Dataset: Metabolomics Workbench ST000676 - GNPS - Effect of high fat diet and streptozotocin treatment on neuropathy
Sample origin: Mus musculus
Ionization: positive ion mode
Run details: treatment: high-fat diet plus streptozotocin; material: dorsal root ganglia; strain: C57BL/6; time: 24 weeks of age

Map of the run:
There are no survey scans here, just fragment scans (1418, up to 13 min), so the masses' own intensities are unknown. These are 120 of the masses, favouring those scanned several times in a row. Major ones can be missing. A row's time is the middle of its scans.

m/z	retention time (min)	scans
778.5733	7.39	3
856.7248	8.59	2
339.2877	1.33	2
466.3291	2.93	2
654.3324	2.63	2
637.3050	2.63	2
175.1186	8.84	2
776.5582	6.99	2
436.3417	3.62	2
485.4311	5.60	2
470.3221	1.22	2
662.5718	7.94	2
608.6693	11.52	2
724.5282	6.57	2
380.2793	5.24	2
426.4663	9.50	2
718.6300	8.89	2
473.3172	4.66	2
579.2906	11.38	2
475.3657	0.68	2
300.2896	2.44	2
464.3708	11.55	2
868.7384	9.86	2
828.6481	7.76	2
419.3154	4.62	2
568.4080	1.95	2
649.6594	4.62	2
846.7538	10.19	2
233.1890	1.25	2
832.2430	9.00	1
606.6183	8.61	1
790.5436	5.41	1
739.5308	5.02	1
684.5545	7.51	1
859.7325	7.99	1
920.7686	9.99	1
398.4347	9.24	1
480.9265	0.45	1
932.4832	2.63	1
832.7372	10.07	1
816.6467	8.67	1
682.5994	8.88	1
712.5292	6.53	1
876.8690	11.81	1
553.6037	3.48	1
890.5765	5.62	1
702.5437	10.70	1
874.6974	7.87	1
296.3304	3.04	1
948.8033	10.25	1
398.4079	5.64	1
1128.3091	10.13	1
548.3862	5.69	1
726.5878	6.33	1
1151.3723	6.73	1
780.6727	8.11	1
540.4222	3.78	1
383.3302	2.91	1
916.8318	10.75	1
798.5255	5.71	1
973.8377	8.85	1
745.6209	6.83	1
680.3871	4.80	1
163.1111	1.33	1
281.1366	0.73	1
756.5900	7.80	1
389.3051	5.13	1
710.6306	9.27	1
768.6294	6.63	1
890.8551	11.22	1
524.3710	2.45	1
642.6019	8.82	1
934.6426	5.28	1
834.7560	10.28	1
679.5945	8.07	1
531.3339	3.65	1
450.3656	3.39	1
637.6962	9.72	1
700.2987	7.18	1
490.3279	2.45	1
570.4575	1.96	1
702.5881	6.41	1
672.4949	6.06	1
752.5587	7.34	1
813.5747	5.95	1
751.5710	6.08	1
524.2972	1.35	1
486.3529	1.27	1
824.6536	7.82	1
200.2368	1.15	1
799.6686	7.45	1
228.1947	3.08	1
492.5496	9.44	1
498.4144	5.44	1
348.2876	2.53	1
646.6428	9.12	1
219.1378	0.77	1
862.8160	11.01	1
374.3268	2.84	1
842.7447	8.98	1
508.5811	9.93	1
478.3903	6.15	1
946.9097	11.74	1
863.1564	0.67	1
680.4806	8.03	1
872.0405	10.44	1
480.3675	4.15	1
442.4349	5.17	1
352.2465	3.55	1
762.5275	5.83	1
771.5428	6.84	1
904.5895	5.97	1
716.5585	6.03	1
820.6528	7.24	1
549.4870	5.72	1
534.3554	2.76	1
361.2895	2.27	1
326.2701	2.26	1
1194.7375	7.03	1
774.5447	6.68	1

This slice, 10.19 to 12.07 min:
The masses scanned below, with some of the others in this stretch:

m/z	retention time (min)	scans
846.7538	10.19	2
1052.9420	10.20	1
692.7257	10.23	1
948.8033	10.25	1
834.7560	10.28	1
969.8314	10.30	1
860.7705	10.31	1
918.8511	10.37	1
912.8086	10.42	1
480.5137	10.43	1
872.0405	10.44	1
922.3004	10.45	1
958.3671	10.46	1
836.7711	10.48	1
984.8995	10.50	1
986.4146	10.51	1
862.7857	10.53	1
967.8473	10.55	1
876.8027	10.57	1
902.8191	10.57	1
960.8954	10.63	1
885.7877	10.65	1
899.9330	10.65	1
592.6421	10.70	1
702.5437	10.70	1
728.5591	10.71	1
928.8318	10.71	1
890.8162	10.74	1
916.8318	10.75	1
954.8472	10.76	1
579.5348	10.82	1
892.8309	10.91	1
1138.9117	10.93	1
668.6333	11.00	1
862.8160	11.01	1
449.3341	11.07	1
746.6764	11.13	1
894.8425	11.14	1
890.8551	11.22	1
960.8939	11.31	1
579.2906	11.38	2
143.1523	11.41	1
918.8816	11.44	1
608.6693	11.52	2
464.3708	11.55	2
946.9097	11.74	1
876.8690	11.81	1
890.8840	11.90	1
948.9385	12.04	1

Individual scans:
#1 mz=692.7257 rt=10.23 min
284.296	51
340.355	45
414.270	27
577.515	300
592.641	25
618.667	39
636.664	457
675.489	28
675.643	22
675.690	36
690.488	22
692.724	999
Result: Likely inorganic or metal-containing ion. Estimated probability 0.80.

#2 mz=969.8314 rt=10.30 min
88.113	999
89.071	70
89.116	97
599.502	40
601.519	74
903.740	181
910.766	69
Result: Small ions: 89.071 C3H9N2O+, 88.113 C5H14N+.

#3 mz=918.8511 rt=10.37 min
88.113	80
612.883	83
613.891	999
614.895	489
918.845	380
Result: Tentative composition C58H112NO6+. This scan alone may not settle the call. Much of the strong signal is not assigned to this ion.

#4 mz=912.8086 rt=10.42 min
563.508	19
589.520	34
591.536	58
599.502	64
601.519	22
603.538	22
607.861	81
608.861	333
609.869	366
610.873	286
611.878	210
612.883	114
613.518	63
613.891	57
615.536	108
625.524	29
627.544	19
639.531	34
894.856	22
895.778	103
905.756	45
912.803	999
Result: Tentative composition C58H106NO6+.

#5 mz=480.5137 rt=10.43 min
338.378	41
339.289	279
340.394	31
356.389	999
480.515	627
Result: Tentative composition C32H66NO+. Estimated probability 0.66.
Peak assignments:
338.378: C23H48N+
356.389: C23H50NO+
480.515: C32H66NO+ (precursor)

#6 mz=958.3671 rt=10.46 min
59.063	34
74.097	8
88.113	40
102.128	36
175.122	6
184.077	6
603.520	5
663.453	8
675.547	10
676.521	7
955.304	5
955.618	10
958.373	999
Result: Small ions: 102.128 C6H16N+, 88.113 C5H14N+, 74.097 C4H12N+.

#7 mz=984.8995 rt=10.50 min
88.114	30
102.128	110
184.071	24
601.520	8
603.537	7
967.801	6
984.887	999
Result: Tentative composition C63H118NO6+. Estimated probability 0.87. Likely class: Glycerolipids.
Peak assignments:
601.520: C39H69O4+
603.537: C39H71O4+
984.887: C63H118NO6+ (precursor)

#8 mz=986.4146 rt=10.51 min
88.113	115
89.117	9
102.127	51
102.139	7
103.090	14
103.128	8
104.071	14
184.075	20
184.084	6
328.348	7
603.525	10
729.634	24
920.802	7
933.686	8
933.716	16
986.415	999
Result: Small ions: 104.071 C4H10NO2+, 102.127 C6H16N+.

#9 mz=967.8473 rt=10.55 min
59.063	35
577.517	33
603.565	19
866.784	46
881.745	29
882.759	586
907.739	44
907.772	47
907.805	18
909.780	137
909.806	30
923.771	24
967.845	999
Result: Tentative composition C61H111N2O6+. This ion alone may not settle the call.

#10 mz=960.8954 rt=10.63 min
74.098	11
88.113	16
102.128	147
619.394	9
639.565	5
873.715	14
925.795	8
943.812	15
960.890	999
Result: Tentative composition C61H118NO6+. This scan alone may not settle the call. Estimated probability 0.82.

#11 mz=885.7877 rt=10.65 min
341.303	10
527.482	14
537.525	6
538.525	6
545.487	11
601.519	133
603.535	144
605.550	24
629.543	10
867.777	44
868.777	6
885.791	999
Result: Tentative composition C57H105O6+.
Peak assignments:
341.303: C21H41O3+
527.482: C36H63O2+
537.525: C35H69O3+
601.519: C39H69O4+
603.535: C39H71O4+
605.550: C39H73O4+
867.777: C57H103O5+
885.791: C57H105O6+ (precursor)

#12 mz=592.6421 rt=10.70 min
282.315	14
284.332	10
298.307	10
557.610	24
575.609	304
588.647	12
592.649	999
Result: Ranked ion formulas (unconfirmed): C40H82NO+, score 0.44.

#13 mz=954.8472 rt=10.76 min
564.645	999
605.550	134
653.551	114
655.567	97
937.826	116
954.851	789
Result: Composition C61H112NO6+; not identified further. Estimated probability 0.99. Likely class: Glycerolipids.
Peak assignments:
564.645: C39H82N+
605.550: C39H73O4+
653.551: C43H73O4+
655.567: C43H75O4+
937.826: C61H109O6+
954.851: C61H112NO6+ (precursor)

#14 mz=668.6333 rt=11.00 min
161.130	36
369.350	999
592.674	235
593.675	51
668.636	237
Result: cholesteryl ester; CE 18:1; C45H78O2; [M+NH4]+. The chain is known only by its carbons and double bonds.
Peak assignments:
369.350: C27H45+
668.636: C45H82NO2+ (precursor)

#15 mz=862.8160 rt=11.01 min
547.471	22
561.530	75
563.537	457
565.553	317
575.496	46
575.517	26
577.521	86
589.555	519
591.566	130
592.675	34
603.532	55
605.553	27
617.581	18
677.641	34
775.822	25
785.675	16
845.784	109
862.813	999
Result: Level 4: C55H108NO5+.
Peak assignments:
563.537: C37H71O3+
565.553: C37H73O3+
577.521: C37H69O4+
589.555: C39H73O3+
592.675: C41H86N+
605.553: C39H73O4+
677.641: C44H85O4+
775.822: C53H107O2+
862.813: C55H108NO5+ (precursor)

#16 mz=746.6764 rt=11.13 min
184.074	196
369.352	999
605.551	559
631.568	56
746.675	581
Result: Composition C51H88NO2+; not identified further. Estimated probability 1.00. Likely class: Steroids and steroid derivatives.
Peak assignments:
369.352: C27H45+
605.551: C42H71NO+•
746.675: C51H88NO2+ (precursor)

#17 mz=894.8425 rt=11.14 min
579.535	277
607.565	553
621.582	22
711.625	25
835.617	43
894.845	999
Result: C56H112NO6+; most likely C56H108O6 as [M+NH4]+. No structure assigned. Estimated probability 0.98. Likely class: Glycerolipids.
Peak assignments:
579.535: C37H71O4+
607.565: C39H75O4+
621.582: C40H77O4+
894.845: C56H112NO6+ (precursor)

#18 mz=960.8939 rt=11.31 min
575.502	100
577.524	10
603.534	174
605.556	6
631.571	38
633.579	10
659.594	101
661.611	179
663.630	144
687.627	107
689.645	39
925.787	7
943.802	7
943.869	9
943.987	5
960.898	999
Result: Composition C61H118NO6+; not identified further. Estimated probability 1.00. Likely class: Glycerolipids.
Peak assignments:
575.502: C37H67O4+
603.534: C39H71O4+
633.579: C41H77O4+
659.594: C43H79O4+
661.611: C43H81O4+
663.630: C43H83O4+
687.627: C45H83O4+
689.645: C45H85O4+
943.869: C61H115O6+
960.898: C61H118NO6+ (precursor)

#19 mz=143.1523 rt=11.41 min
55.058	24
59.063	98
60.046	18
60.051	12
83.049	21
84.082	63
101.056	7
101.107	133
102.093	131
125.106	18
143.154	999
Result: Small ions: 101.107 C5H13N2+.

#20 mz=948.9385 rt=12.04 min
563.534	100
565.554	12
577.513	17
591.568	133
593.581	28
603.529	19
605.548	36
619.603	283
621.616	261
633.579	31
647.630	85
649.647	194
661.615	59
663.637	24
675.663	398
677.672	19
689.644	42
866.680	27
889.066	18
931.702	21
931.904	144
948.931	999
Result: Tentative composition C61H122NO5+.
Peak assignments:
591.568: C39H75O3+
619.603: C41H79O3+
621.616: C41H81O3+
647.630: C43H83O3+
649.647: C43H85O3+
675.663: C45H87O3+
931.904: C61H119O5+
948.931: C61H122NO5+ (precursor)

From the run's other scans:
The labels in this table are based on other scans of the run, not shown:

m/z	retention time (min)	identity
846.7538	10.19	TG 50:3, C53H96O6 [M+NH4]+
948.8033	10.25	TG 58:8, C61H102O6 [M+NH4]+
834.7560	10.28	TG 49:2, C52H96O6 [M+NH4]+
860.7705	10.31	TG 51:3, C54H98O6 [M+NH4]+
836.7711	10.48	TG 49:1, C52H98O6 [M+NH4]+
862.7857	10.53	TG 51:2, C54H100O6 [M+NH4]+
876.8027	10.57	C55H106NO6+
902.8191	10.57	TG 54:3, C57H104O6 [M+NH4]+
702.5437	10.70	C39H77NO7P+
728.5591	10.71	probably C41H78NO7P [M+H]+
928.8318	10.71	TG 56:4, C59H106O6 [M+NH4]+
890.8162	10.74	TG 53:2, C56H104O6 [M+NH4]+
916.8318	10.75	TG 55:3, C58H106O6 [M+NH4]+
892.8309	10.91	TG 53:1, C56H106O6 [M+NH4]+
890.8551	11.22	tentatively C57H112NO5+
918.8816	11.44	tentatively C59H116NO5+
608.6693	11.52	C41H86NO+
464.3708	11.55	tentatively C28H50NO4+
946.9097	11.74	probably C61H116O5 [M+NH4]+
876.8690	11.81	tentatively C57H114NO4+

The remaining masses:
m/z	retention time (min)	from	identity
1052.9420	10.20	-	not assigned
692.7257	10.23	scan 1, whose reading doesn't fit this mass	not assigned
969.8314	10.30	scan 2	not assigned
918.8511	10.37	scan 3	tentatively C58H112NO6+ (the spectrum may be mixed)
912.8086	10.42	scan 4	tentatively C58H106NO6+
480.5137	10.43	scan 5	tentatively C32H66NO+
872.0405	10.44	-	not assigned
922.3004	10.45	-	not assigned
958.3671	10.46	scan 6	not assigned
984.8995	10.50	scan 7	tentatively C63H118NO6+
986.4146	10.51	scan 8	not assigned
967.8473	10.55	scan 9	tentatively C61H111N2O6+
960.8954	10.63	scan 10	tentatively C61H118NO6+
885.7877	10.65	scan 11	tentatively C57H105O6+
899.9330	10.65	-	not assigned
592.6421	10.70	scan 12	not assigned
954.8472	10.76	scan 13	C61H112NO6+
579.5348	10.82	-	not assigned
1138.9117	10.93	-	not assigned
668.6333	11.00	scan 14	CE 18:1, C45H78O2 [M+NH4]+
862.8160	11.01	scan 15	C55H108NO5+
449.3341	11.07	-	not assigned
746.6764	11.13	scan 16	C51H88NO2+
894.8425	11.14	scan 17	probably C56H108O6 [M+NH4]+
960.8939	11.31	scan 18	C61H118NO6+
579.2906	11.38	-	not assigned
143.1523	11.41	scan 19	not assigned
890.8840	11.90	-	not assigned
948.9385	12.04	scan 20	tentatively C61H122NO5+